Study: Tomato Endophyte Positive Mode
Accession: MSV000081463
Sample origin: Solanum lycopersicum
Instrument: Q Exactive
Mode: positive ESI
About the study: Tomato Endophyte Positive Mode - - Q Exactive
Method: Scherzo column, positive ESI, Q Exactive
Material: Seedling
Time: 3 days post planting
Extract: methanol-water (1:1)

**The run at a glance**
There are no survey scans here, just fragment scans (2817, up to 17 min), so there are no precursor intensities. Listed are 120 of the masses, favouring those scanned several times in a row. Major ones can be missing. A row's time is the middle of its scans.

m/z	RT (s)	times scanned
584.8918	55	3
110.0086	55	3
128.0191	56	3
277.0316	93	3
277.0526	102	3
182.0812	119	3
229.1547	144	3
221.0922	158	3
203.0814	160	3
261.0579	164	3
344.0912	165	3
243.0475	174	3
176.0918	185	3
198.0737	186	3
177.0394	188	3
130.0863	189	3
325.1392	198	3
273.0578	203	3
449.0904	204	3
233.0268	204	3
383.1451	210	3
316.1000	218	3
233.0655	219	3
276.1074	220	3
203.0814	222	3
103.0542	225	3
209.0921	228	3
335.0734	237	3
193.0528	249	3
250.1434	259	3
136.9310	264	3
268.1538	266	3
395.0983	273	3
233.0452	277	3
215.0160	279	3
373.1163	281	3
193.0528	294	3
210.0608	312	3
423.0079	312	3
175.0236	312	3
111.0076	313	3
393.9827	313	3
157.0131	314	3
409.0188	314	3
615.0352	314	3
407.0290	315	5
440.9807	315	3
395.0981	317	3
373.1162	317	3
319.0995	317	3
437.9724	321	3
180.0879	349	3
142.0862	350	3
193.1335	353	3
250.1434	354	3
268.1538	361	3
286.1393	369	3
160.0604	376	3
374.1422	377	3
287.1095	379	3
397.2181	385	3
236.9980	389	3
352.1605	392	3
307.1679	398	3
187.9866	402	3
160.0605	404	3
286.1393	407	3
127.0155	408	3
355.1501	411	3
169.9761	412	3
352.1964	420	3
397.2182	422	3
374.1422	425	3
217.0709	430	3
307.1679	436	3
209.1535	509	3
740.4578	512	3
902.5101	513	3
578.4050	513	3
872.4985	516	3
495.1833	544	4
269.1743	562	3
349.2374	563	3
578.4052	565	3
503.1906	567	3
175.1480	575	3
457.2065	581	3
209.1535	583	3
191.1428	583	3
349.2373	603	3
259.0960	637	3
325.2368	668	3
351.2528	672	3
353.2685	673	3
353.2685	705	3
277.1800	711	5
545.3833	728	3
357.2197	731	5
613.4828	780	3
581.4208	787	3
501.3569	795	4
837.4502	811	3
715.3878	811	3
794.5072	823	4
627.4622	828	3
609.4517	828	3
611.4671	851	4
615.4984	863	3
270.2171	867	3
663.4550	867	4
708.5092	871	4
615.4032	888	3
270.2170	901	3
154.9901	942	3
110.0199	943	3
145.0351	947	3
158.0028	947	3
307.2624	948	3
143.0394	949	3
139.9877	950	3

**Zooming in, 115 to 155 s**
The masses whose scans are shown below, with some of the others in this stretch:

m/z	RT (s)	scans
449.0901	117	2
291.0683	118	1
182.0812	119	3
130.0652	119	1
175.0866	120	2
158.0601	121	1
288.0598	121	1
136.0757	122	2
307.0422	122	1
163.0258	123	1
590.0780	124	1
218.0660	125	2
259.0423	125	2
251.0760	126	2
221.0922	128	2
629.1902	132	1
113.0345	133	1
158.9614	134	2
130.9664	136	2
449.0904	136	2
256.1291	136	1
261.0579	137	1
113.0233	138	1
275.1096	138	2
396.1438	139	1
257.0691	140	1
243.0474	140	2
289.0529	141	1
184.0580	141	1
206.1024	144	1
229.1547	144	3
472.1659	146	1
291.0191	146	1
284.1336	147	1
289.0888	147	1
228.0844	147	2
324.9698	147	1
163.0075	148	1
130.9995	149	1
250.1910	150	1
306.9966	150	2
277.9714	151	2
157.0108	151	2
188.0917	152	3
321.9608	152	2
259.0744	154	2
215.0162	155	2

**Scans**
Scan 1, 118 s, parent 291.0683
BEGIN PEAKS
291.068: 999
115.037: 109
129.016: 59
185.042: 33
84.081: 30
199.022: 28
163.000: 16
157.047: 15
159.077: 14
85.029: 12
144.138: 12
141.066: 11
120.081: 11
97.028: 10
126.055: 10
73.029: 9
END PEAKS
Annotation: Losses from the precursor: C6H10O5 to 129.016, C6H8O6 to 115.037. Fragments with one fitting formula: 159.077 C6H11N2O3+, 141.066 C6H9N2O2+, 126.055 C6H8NO2+, 97.028 C5H5O2+, 85.029 C4H5O2+, 84.081 C5H10N+, 73.029 C3H5O2+. Possible markers: 84.081 (lysine or pipecolate immonium). Formula: undetermined. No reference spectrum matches.

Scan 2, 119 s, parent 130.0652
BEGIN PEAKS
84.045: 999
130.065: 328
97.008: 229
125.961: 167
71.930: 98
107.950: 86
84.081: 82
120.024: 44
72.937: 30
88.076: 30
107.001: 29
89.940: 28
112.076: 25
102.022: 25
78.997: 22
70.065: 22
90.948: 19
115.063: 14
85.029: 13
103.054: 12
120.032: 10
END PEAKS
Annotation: Best ion formula, uncertain: C9H8N+. Possibly formed in the source. Much of the strong signal is not assigned to this ion.

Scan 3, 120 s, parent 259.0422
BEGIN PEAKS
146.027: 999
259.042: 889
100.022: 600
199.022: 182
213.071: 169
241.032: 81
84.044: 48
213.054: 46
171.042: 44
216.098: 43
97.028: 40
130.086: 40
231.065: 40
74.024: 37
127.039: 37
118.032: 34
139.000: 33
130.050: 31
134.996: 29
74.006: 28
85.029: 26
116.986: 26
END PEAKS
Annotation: Ion C8H12NaO8+, likely [M+Na]+ of C8H12O8; structure open. Much of the strong signal is not assigned to this ion.

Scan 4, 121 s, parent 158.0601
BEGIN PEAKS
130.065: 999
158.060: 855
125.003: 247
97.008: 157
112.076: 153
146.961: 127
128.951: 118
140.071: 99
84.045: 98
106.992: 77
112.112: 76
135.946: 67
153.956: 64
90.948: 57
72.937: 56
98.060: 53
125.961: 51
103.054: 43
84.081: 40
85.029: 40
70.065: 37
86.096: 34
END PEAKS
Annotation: Best ion formula, uncertain: C10H8NO+. Possibly formed in the source. (p = 0.82).
Peaks: 103.054: C8H7+ loss of C2HNO | 130.065: C9H8N+ loss of CO | 158.060: precursor

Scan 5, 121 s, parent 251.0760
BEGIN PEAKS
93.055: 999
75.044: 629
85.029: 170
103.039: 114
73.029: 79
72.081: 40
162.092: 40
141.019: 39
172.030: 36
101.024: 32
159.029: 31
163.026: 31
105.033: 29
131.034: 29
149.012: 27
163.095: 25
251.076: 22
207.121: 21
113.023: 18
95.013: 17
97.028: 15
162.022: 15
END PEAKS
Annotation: Best ion formula, uncertain: C9H15O8+. (p = 0.76).
Peaks: 73.029: C3H5O2+ | 75.044: C3H7O2+ | 85.029: C4H5O2+ | 93.055: C3H9O3+ | 103.039: C4H7O3+ | 251.076: precursor
Candidates for C9H14O8 [M+H]+, with the chance of each: O=C1OC(C(O)CO)C(OCC(O)CO)=C1O, p=0.19 | O=C1OC(C(O)CO)C(O)=C1OCC(O)CO, p=0.12 | O=C1OC(C(CO)OCC(O)CO)C(O)=C1O, p=0.05 | something else, p=0.64

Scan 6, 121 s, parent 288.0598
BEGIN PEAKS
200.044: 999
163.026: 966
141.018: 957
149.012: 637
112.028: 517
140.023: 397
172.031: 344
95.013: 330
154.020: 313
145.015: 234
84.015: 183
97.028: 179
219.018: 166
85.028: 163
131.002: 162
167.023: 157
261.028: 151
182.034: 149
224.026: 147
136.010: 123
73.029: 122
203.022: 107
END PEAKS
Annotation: Losses from the precursor: C6H8O6 to 112.028. Fragments with one fitting formula: 141.018 C6H5O4+, 97.028 C5H5O2+, 95.013 C5H3O2+, 85.028 C4H5O2+, 73.029 C3H5O2+. Formula: undetermined. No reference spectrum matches.

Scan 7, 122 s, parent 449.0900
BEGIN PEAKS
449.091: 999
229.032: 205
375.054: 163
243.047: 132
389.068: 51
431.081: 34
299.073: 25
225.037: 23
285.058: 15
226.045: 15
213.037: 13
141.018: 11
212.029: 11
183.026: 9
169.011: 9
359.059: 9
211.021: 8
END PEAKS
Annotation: Best ion formula, uncertain: C15H22NaO14+. (p = 0.70).
Peaks: 141.018: C6H5O4+ | 169.011: C5H6NaO5+ | 183.026: C6H8NaO5+ | 213.037: C7H10NaO6+ | 225.037: C8H10NaO6+ | 229.032: C7H10NaO7+ | 243.047: C8H12NaO7+ | 285.058: C10H14NaO8+ | 299.073: C11H16NaO8+ | 359.059: C12H16NaO11+ loss of C3H6O3 | 375.054: C12H16NaO12+ loss of C3H6O2 | 389.068: C13H18NaO12+ loss of C2H4O2 | 431.081: C15H20NaO13+ loss of H2O | 449.091: precursor

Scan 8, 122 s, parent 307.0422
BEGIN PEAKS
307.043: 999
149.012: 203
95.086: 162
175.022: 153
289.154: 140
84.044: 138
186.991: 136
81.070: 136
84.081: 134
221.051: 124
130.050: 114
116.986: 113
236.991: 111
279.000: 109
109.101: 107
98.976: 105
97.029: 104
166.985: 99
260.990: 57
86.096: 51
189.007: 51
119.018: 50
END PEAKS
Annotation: Fragments with one fitting formula: 130.050 C5H8NO3+, 97.029 C5H5O2+, 95.086 C7H11+, 86.096 C5H12N+, 84.081 C5H10N+, 84.044 C4H6NO+, 81.070 C6H9+. Possible markers: 86.096 (leucine or isoleucine immonium), 84.081 (lysine or pipecolate immonium), 84.044 (glutamate or glutamine fragment). Formula: undetermined. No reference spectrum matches.

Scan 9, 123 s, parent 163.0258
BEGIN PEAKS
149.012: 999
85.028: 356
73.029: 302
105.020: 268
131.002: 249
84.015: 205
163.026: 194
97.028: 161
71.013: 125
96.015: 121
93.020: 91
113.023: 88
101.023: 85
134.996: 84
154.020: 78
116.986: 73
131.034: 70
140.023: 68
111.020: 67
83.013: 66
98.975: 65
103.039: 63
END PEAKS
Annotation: Fragments with one fitting formula: 113.023 C5H5O3+, 101.023 C4H5O3+, 97.028 C5H5O2+, 85.028 C4H5O2+, 83.013 C4H3O2+, 73.029 C3H5O2+, 71.013 C3H3O2+. Formula: undetermined. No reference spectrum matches.

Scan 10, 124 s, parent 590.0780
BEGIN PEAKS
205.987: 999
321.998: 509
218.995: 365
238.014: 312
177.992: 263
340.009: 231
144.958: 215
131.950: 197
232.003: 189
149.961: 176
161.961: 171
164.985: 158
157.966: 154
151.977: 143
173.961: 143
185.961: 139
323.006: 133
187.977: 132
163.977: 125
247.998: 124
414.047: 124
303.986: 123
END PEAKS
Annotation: Losses from the precursor: C6H8O6 to 414.047. Tentative formulas, best first: C17H26N3O16P2+, score 0.85. Top candidate: [M+H]+ of C17H25N3O16P2. Assuming C17H26N3O16P2+: peaks explained: 414.047 C11H18N3O10P2+, 323.006 C12H8N2O7P+, 303.986 C9H7NO9P+, 247.998 C6H8N3O4P2+, 232.003 C6H8N3O3P2+, 205.987 C4H6N3O3P2+. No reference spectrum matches.

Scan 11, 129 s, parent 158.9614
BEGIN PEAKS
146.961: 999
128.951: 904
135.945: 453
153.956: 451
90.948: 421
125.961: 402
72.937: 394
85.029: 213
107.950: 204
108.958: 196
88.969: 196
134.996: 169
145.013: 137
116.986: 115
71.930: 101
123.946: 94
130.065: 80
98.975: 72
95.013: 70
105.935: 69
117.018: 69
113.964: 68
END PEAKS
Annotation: Likely salt cluster ion. (p = 0.80)

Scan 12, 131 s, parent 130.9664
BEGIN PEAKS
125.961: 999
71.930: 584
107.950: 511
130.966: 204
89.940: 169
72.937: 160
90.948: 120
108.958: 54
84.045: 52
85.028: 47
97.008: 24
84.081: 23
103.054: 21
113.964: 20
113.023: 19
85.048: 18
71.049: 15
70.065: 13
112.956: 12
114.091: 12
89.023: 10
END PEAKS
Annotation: Likely inorganic or metal-containing ion. (p = 0.80)

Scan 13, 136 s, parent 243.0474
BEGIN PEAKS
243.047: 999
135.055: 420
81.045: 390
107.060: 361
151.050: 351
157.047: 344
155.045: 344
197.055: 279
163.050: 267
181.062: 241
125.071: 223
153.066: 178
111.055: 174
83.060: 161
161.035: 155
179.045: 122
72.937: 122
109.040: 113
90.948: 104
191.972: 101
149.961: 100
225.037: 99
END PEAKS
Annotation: Losses from the precursor: H2O to 225.037, C3H2O3 to 157.047. Fragments with one fitting formula: 111.055 C5H7N2O+, 109.040 C5H5N2O+, 107.060 C6H7N2+, 81.045 C4H5N2+. Formula: undetermined. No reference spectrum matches.

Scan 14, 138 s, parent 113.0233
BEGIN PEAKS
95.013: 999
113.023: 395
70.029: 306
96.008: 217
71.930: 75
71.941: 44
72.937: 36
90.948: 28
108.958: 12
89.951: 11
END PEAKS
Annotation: [M+H]+ of C5H4O3; a weak lead is 2-Furoic acid, O=C(O)c1ccco1 or something close to it. (p = 0.52). Likely class: Furans.
Peaks: 95.013: C5H3O2+ loss of H2O | 113.023: precursor
Candidates for C5H4O3 [M+H]+, with the chance of each: 2-Furoic acid, O=C(O)c1ccco1, p=0.42 | 3-Furoic acid, O=C(O)c1ccoc1, p=0.03 | something else, p=0.55

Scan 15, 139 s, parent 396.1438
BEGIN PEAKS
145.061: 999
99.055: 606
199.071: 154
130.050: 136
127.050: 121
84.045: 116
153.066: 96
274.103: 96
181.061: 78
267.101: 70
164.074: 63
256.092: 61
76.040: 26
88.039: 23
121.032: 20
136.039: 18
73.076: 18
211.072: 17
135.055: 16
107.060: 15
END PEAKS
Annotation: Fragments with one fitting formula: 153.066 C7H9N2O2+, 145.061 C5H9N2O3+, 130.050 C5H8NO3+, 127.050 C5H7N2O2+, 99.055 C4H7N2O+, 84.045 C4H6NO+. Tentative formulas, best first: C14H26N3O8S+, score 0.31. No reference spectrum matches.

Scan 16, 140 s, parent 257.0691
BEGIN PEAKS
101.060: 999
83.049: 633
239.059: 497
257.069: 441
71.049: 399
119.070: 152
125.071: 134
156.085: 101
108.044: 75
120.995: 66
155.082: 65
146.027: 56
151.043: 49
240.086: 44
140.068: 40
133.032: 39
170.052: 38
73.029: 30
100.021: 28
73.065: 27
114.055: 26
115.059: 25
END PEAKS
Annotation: Losses from the precursor: H2O to 239.059. Fragments with one fitting formula: 155.082 C7H11N2O2+, 125.071 C6H9N2O+, 119.070 C5H11O3+, 108.044 C6H6NO+, 101.060 C5H9O2+, 83.049 C5H7O+, 71.049 C4H7O+. Tentative formulas, best first: C10H14N2O4P+, score 0.09. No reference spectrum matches.

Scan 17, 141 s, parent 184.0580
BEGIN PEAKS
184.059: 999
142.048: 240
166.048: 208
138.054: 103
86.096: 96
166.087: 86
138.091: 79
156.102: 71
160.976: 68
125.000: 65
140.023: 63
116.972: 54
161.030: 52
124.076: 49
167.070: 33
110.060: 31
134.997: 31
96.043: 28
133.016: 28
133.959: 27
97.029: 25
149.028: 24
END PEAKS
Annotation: Ion C6H11NNaO4+, likely [M+Na]+ of C6H11NO4; structure open.

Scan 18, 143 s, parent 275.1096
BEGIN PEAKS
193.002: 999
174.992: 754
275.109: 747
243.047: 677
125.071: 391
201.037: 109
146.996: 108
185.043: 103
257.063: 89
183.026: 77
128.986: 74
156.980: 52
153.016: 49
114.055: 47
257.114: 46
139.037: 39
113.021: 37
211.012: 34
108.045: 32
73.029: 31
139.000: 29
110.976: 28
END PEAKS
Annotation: Best ion formula, uncertain: C10H20NaO7+. A better scan would help confirm this.

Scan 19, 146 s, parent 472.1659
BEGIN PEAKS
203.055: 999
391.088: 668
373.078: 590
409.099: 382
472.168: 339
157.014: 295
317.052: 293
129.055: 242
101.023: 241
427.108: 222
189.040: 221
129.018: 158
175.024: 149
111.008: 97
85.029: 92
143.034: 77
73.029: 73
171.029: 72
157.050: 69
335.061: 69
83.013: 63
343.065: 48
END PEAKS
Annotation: Ion C17H30NO14+, likely [M+NH4]+ of C17H26O14; structure open. (p = 0.85).
Peaks: 73.029: C3H5O2+ | 83.013: C4H3O2+ | 85.029: C4H5O2+ | 101.023: C4H5O3+ | 111.008: C5H3O3+ | 129.018: C5H5O4+ | 129.055: C6H9O3+ | 143.034: C6H7O4+ | 157.050: C7H9O4+ | 171.029: C7H7O5+ | 175.024: C6H7O6+ | 189.040: C7H9O6+ | 203.055: C8H11O6+ | 343.065: C14H15O10+ | 373.078: C15H17O11+ | 391.088: C15H19O12+ | 409.099: C15H21O13+ | 427.108: C15H23O14+ loss of C2H7N | 472.168: precursor

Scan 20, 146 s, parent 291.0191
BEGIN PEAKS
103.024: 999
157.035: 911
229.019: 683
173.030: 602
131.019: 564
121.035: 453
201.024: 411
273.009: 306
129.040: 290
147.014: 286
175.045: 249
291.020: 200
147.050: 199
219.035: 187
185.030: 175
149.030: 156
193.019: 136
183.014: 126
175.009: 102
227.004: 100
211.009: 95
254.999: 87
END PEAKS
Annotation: Losses from the precursor: H2O to 273.009, CH2O2 + H2O to 227.004. Formula: undetermined. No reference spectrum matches.

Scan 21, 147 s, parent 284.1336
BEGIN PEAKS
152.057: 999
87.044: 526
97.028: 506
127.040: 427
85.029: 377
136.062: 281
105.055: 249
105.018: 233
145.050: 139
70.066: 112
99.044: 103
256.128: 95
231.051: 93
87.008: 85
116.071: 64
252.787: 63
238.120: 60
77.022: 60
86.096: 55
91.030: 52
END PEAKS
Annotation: Best ion formula, uncertain: C10H22NO8+. Another ion of the same compound would help confirm this. (p = 0.66).
Peaks: 85.029: C4H5O2+ | 87.008: C3H3O3+ | 87.044: C4H7O2+ | 97.028: C5H5O2+ | 99.044: C5H7O2+ | 105.018: C3H5O4+ | 105.055: C4H9O3+ | 127.040: C6H7O3+ | 145.050: C6H9O4+

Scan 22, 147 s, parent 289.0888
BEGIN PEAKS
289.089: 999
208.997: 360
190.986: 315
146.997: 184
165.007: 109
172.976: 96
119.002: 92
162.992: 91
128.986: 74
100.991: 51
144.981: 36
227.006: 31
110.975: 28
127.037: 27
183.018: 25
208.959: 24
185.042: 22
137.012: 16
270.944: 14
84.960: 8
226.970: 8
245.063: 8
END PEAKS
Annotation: Best ion formula, uncertain: C10H18NaO8+. A better scan would help confirm this.

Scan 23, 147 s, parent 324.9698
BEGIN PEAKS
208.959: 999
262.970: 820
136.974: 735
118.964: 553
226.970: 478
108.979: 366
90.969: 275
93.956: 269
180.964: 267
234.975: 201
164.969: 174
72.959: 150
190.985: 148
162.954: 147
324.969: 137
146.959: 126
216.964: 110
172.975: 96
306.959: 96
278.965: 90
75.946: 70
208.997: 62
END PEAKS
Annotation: Likely inorganic or metal-containing ion. (p = 0.80)

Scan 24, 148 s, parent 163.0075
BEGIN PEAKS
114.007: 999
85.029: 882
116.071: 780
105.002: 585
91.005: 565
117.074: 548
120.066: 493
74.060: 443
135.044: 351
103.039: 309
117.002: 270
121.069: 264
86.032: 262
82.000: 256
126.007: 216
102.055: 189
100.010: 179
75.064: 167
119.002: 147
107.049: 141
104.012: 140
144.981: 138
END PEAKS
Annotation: Losses from the precursor: CH2O2 to 117.002. Fragments with one fitting formula: 103.039 C4H7O3+, 85.029 C4H5O2+. Formula: undetermined. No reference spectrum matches.

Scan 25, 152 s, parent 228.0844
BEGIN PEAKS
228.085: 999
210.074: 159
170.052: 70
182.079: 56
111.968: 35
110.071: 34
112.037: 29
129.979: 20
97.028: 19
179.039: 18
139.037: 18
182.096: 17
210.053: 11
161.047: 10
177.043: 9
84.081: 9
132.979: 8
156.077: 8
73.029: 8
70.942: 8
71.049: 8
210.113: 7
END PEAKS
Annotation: Best ion formula, uncertain: C8H15NNaO5+. (p = 0.57).
Peaks: 71.049: C4H7O+ | 73.029: C3H5O2+ | 84.081: C5H10N+ | 97.028: C5H5O2+ | 112.037: C3H7NNaO2+ | 139.037: C5H8NaO3+ loss of C3H7NO2 | 182.079: C7H13NNaO3+ loss of CH2O2 | 210.074: C8H13NNaO4+ loss of H2O | 228.085: precursor

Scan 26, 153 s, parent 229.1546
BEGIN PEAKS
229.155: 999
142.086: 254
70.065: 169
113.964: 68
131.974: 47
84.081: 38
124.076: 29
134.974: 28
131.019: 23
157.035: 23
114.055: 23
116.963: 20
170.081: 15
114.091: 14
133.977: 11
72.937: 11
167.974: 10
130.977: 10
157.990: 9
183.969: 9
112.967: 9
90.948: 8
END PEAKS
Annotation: Best ion formula, uncertain: C11H21N2O3+. (p = 0.78).
Peaks: 70.065: C4H8N+ | 84.081: C5H10N+ | 114.055: C5H8NO2+ | 114.091: C6H12NO+ | 124.076: C7H10NO+ | 142.086: C7H12NO2+ loss of C4H9NO | 170.081: C8H12NO3+ loss of C3H9N | 229.155: precursor
Candidates, with the chance of each: Tmap, CC(C(=O)N1CCCC1C(=O)[O-])[N+](C)(C)C as [M]+, p=0.37 | C[N+](C)(C)CCC(=O)N1CCCC1C(=O)O as [M]+ (in silico), p=0.03 | something else, p=0.60

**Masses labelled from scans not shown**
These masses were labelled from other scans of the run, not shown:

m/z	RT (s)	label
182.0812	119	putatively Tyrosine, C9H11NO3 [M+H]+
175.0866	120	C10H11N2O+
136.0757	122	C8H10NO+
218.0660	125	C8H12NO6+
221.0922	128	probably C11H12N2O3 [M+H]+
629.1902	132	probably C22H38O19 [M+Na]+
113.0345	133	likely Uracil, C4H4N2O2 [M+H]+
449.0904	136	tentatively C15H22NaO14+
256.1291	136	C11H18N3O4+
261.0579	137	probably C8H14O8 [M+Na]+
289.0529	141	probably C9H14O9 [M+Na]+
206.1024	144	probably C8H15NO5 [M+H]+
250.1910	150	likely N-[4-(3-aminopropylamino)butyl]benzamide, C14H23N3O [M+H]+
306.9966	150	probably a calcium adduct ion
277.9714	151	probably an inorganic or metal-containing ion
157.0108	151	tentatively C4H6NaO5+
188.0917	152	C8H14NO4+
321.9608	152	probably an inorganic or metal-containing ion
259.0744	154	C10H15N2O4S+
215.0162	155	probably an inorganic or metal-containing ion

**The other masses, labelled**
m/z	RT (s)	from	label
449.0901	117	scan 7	tentatively C15H22NaO14+
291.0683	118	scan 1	unlabelled
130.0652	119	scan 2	tentatively C9H8N+ (the spectrum may be mixed)
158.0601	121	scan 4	tentatively C10H8NO+
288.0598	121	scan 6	unlabelled
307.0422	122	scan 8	unlabelled
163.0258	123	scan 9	unlabelled
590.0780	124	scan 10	unlabelled
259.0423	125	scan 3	probably C8H12O8 [M+Na]+ (the spectrum may be mixed)
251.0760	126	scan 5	tentatively C9H15O8+
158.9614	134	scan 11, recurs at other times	probably a salt cluster ion (perhaps background, or a peak's tail)
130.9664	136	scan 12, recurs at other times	probably an inorganic or metal-containing ion (perhaps background, or a peak's tail)
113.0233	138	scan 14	tentatively 2-Furoic acid or an isomer, C5H4O3 [M+H]+
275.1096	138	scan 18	tentatively C10H20NaO7+
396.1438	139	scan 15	unlabelled
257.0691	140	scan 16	unlabelled
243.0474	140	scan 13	unlabelled
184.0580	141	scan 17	probably C6H11NO4 [M+Na]+
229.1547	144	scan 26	tentatively C11H21N2O3+
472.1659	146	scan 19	probably C17H26O14 [M+NH4]+
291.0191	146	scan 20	unlabelled
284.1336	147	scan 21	tentatively C10H22NO8+
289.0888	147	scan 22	tentatively C10H18NaO8+
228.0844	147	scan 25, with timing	probably [M+Na]+ of the molecule that gives 206.1024 (C8H15NO5)
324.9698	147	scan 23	probably an inorganic or metal-containing ion
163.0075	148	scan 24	unlabelled
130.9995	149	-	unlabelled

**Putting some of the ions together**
- At 144 s, 2 masses probably come from one molecule, C8H15NO5: 206.1024 [M+H]+ and 228.0844 [M+Na]+.